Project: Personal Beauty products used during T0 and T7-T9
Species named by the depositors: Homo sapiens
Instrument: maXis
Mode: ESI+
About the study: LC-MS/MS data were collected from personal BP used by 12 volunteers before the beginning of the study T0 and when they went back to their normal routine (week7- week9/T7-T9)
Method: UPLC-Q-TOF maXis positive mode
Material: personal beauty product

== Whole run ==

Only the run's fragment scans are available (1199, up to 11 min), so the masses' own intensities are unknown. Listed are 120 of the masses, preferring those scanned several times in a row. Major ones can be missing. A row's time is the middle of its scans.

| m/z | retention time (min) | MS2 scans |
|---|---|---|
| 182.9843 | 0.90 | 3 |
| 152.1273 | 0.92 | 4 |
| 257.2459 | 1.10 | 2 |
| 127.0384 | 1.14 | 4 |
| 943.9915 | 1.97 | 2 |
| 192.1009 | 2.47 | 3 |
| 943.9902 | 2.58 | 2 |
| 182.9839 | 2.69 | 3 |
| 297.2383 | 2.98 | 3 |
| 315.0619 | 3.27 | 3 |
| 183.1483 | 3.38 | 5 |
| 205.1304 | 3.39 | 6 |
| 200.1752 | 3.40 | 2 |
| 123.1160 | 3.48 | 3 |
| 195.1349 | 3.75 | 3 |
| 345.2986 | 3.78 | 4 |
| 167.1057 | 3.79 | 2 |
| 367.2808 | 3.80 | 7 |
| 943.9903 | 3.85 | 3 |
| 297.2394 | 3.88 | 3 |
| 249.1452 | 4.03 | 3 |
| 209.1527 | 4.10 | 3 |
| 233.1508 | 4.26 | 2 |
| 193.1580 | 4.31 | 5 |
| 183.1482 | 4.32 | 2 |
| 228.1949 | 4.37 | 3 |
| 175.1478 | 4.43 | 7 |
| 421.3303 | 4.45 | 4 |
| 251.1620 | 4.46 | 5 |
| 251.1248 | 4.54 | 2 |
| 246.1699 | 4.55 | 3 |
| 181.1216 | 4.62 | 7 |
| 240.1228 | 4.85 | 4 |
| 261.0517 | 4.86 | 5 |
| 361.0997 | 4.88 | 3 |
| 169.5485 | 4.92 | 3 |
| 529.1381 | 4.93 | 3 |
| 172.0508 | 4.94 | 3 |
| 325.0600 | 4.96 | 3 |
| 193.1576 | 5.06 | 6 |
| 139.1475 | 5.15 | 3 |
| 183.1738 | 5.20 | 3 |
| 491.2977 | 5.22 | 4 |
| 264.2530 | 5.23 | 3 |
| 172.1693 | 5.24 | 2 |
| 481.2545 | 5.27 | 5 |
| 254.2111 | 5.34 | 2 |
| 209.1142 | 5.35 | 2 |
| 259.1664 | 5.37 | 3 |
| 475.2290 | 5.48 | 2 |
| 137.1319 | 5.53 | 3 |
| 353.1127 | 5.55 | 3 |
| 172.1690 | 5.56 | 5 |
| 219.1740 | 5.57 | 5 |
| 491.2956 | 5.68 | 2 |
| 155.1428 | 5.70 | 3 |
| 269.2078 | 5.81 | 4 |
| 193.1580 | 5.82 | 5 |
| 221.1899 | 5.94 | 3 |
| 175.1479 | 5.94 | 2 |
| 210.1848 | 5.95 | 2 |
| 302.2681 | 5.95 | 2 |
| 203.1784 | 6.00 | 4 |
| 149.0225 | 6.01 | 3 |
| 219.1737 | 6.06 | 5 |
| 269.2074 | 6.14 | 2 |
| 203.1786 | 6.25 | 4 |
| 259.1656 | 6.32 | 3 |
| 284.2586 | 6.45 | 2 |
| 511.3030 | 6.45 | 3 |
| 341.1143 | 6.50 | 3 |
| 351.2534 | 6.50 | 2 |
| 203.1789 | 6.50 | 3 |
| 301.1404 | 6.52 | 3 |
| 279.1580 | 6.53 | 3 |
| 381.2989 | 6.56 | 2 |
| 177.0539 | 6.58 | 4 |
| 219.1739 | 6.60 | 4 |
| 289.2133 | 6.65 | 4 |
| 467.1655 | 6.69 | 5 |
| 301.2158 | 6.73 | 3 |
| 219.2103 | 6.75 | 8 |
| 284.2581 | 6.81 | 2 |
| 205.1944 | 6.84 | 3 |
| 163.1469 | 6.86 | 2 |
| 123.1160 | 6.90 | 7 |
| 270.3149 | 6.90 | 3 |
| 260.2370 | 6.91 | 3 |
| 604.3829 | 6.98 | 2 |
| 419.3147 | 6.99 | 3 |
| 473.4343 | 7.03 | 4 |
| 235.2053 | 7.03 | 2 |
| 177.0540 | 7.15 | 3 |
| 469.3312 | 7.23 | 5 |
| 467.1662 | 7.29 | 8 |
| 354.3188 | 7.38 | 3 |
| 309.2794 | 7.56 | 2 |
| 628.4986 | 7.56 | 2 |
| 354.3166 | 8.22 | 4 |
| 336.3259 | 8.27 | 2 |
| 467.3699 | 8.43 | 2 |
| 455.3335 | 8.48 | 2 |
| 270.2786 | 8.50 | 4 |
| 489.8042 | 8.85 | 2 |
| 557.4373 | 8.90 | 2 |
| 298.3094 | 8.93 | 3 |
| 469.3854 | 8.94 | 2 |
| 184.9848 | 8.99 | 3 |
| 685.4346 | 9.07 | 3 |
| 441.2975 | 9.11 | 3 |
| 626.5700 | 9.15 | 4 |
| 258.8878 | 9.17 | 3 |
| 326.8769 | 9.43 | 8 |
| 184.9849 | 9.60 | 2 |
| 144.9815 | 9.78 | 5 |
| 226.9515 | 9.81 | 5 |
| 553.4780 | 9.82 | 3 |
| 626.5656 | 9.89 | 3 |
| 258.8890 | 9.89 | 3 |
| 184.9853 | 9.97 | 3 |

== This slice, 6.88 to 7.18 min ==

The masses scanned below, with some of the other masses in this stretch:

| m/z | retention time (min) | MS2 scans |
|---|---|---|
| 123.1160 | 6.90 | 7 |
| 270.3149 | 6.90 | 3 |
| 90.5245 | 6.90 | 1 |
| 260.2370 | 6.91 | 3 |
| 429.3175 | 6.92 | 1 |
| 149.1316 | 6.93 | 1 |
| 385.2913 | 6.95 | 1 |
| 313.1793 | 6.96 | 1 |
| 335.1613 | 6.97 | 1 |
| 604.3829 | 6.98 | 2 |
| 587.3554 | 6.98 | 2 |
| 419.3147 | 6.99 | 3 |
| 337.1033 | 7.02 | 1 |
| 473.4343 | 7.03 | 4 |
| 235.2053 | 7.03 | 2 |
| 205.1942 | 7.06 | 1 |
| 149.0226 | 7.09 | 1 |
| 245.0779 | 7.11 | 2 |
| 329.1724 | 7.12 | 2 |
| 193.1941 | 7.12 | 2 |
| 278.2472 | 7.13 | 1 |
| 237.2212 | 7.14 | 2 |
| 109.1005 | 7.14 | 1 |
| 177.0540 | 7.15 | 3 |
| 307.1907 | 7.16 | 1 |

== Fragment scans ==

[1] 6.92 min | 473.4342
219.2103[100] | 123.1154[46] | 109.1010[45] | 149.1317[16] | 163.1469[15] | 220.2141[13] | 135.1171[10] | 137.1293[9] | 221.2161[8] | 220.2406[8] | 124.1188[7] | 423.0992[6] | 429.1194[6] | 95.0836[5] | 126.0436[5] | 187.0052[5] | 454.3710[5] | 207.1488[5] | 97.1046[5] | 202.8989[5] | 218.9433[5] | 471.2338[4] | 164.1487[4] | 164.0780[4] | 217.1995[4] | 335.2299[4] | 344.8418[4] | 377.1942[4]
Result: Ion formula probably C32H57O2+.

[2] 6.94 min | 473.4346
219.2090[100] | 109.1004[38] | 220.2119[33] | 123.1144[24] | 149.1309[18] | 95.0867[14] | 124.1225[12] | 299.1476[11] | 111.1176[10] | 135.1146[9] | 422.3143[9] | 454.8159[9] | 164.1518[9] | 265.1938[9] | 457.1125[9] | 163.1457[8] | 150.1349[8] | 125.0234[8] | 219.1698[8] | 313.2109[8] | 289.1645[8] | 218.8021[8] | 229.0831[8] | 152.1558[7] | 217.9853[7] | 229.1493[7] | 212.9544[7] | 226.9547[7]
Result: Ion formula probably C32H57O2+. A better scan would help confirm this.

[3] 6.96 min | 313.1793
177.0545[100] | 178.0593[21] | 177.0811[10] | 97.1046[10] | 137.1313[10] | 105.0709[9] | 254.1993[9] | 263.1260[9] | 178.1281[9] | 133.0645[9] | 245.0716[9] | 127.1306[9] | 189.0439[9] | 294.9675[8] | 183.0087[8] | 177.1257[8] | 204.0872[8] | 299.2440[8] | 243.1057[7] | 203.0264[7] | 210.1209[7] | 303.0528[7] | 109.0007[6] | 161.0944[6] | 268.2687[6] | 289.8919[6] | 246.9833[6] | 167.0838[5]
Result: Ion formula probably C20H25O3+.
Ranked candidates for C20H24O3 [M+H]+:
0.19 7-[(2E)-3,7-dimethylocta-2,6-dienoxy]-4-methylchromen-2-one, CC(C)=CCCC(C)=CCOc1ccc2c(C)cc(=O)oc2c1
0.81 not listed

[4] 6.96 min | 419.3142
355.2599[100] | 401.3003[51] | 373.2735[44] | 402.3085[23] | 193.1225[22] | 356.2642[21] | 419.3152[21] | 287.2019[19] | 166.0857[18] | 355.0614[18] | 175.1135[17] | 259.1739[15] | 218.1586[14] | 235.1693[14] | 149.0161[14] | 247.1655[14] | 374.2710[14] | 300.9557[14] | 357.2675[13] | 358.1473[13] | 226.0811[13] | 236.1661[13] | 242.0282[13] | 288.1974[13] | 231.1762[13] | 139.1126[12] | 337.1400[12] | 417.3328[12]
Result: Losses from the precursor: H2O to 401.3003, C2H6O to 373.2735. Ion formula probably C26H43O4+. Much of the strong signal is not assigned to this ion.

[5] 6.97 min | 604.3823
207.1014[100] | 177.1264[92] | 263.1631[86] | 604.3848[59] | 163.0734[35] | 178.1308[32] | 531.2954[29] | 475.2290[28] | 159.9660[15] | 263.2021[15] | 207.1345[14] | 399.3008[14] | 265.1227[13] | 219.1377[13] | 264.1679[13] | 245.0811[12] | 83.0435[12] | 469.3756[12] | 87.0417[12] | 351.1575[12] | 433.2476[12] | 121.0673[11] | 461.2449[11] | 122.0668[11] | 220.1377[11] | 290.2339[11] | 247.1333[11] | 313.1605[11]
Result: [M+NH4]+ of C34H50O8; best candidate, uncertain: Cc1cc(CCC(=O)OCCOCCOCCOC(=O)CCc2cc(C)c(O)c(C(C)(C)C)c2)cc(C(C)(C)C)c1O.
Ranked candidates for C34H50O8 [M+NH4]+:
0.60 Cc1cc(CCC(=O)OCCOCCOCCOC(=O)CCc2cc(C)c(O)c(C(C)(C)C)c2)cc(C(C)(C)C)c1O
0.40 not listed

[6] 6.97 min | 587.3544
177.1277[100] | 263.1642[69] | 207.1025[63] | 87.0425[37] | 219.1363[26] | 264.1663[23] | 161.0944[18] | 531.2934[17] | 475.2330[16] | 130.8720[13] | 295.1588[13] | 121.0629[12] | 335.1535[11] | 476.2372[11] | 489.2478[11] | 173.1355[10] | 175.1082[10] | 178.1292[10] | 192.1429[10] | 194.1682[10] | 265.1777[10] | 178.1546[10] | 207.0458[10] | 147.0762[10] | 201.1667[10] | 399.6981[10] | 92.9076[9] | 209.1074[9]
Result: Elutes with scan 5, and the two masses fit one molecule, C34H50O8, as [M+NH4]+ there and [M+H]+ here. So this ion is probably C34H51O8+.

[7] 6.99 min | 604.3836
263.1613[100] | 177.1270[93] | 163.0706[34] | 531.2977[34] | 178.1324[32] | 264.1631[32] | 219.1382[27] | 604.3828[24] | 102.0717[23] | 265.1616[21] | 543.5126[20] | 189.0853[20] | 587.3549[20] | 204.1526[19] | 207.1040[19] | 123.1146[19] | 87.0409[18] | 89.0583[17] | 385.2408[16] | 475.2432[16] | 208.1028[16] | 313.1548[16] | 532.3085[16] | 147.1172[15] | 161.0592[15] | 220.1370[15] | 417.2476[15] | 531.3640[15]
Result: Losses from the precursor: NH3 to 587.3549. Ion formula probably C34H54NO8+. Much of the strong signal is not assigned to this ion.

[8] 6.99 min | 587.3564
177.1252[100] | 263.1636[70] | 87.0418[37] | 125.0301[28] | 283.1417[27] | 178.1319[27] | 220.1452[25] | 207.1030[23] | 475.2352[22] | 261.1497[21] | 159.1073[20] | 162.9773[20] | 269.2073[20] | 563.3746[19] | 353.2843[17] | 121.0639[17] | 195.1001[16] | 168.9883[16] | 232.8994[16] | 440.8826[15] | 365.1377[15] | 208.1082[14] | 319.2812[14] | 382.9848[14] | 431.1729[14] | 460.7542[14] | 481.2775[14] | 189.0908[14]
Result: Comes out with scan 5, and together they fit one molecule, C34H50O8, as [M+NH4]+ there and [M+H]+ here. The ion is then C34H51O8+.

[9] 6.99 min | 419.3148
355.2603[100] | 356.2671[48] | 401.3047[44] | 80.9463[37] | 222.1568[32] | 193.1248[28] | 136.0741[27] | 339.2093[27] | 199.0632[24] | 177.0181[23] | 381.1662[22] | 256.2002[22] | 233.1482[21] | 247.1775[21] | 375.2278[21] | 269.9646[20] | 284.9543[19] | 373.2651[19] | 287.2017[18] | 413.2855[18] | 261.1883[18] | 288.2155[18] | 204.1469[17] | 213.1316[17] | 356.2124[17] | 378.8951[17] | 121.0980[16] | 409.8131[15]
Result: Losses from the precursor: H2O to 401.3047. Ion formula probably C26H43O4+. Much of the strong signal is not assigned to this ion.

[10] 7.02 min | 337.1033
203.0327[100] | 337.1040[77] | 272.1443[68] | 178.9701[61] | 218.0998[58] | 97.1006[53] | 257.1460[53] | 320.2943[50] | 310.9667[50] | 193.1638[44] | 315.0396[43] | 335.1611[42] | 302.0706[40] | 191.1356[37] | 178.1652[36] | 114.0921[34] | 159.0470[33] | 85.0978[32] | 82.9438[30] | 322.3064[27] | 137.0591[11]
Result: Losses from the precursor: SO3 to 257.1460. By mass alone: 114.0921 C6H12NO+, 97.1006 C7H13+.

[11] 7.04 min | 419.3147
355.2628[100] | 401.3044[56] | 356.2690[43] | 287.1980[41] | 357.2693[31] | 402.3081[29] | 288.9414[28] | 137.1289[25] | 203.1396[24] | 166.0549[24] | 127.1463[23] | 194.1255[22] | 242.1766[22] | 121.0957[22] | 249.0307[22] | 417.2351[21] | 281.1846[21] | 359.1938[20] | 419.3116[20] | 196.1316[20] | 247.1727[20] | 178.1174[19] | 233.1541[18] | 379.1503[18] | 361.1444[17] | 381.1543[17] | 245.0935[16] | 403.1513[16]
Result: Losses from the precursor: H2O to 401.3044. Ion formula probably C26H43O4+. Much of the strong signal is not assigned to this ion.

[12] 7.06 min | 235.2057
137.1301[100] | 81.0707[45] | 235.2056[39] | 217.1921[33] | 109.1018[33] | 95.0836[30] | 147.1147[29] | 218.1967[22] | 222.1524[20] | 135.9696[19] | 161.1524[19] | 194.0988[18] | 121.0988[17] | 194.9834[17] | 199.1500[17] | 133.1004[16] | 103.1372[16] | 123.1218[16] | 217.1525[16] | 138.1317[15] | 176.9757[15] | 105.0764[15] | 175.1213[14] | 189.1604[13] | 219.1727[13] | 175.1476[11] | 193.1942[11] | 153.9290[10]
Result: Losses from the precursor: C2H2O to 193.1942. The ion is C16H27O+. Much of the strong signal is not assigned to this ion.

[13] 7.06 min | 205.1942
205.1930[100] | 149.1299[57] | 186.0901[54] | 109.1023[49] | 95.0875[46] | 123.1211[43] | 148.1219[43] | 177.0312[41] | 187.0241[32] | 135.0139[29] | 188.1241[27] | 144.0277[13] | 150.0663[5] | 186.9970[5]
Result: The ion is C15H25+. A better scan would help confirm this. Much of the strong signal is not assigned to this ion.

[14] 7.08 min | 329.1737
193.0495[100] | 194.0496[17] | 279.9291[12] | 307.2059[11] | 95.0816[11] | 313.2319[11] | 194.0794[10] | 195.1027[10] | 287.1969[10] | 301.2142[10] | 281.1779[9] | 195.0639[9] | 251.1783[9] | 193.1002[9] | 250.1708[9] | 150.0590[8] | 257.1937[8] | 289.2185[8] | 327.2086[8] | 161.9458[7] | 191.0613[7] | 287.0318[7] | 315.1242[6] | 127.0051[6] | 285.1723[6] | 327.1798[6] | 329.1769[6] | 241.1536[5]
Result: Ion formula probably C18H26NaO4+. Another ion of the same compound would help confirm this.

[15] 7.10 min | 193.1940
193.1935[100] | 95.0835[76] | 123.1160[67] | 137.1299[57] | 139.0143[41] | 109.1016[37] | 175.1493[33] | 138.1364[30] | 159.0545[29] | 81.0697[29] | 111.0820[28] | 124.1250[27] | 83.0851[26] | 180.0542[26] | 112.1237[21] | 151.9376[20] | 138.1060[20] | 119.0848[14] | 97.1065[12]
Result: Ion formula probably C14H25+. A better scan would help confirm this. Much of the strong signal is not assigned to this ion.

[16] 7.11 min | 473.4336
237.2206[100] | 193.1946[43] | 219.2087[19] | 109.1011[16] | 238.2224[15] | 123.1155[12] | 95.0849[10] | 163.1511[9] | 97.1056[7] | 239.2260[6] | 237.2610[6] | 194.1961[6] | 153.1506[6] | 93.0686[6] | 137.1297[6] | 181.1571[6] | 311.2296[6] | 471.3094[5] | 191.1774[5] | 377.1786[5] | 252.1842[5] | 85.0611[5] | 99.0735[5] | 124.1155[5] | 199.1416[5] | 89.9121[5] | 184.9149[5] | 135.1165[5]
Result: Ion formula probably C32H57O2+. A better scan would help confirm this.

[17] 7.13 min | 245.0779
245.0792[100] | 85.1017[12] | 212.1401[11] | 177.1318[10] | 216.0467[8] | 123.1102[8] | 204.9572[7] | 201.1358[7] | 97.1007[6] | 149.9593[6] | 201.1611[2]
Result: By mass alone: 85.1017 C6H13+.

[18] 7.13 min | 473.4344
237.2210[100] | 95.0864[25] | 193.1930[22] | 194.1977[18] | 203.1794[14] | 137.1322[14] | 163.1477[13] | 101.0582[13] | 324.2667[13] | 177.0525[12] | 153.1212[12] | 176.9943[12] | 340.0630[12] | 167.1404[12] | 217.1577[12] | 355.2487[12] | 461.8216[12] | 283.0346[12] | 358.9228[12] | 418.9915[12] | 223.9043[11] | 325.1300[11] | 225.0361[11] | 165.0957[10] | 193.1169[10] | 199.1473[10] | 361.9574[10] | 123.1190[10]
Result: The ion at 237.2210 would be the monomer if this is a proton-bound dimer. By mass alone: 137.1322 C10H17+, 95.0864 C7H11+. Ranked ion formulas (unconfirmed): C32H57O2+ 0.32.

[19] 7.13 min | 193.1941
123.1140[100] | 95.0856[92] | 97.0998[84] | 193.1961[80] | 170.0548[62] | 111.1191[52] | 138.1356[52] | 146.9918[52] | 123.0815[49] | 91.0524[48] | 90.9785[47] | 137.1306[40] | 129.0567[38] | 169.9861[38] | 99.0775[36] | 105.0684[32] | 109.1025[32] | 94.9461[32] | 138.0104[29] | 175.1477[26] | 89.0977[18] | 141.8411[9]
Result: Losses from the precursor: C4H8 to 137.1306. Ion formula probably C14H25+. A better scan would help confirm this. Much of the strong signal is not assigned to this ion.

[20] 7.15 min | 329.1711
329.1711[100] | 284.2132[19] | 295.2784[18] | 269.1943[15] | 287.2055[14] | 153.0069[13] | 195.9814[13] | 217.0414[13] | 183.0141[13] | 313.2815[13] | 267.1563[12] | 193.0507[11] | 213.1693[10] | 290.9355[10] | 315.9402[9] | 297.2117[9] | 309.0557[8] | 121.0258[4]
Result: Ion formula probably C18H26NaO4+. Another ion of the same compound would help confirm this. Much of the strong signal is not assigned to this ion.

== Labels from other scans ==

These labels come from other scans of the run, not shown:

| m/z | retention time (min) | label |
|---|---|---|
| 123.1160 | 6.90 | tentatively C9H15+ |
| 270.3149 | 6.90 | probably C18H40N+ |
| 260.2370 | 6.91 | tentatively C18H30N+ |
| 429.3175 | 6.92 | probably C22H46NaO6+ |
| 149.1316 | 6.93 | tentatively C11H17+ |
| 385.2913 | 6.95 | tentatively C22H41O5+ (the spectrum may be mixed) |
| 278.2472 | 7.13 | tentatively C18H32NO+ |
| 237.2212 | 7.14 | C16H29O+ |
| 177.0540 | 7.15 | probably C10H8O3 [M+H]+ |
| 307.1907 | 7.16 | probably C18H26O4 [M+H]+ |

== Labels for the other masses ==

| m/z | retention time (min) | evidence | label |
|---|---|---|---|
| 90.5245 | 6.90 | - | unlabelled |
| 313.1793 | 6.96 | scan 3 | tentatively C20H25O3+ |
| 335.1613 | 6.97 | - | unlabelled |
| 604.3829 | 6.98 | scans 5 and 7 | tentatively Cc1cc(CCC(=O)OCCOCCOCCOC(=O)CCc2cc(C)c(O)c(C(C)(C)C)c2)cc(C(C)(C)C)c1O, C34H50O8 [M+NH4]+, usually a lab contaminant |
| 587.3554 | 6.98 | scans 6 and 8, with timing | probably [M+H]+ of the molecule that gives 604.3829 (C34H50O8), usually a lab contaminant |
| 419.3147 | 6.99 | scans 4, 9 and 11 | tentatively C26H43O4+ (the spectrum may be mixed) |
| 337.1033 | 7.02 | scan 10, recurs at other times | unlabelled (perhaps background, or a peak's tail) |
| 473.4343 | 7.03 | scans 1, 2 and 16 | tentatively C32H57O2+ |
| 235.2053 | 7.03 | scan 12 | probably C16H27O+ (the spectrum may be mixed) |
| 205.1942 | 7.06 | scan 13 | probably C15H25+ (the spectrum may be mixed) |
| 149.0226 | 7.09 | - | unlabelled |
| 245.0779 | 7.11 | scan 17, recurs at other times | unlabelled (perhaps background, or a peak's tail) |
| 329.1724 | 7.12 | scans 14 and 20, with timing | probably [M+Na]+ of the molecule that gives 307.1907 (C18H26O4) |
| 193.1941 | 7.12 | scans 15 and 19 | tentatively C14H25+ (the spectrum may be mixed) |
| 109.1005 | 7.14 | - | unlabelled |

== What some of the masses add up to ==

- At 6.98 min, 2 masses probably come from one molecule, tentatively Cc1cc(CCC(=O)OCCOCCOCCOC(=O)CCc2cc(C)c(O)c(C(C)(C)C)c2)cc(C(C)(C)C)c1O (C34H50O8), usually a lab contaminant: 604.3829 [M+NH4]+ and 587.3554 [M+H]+.
- At 7.16 min, 2 masses probably come from one molecule, C18H26O4: 307.1907 [M+H]+ and 329.1724 [M+Na]+.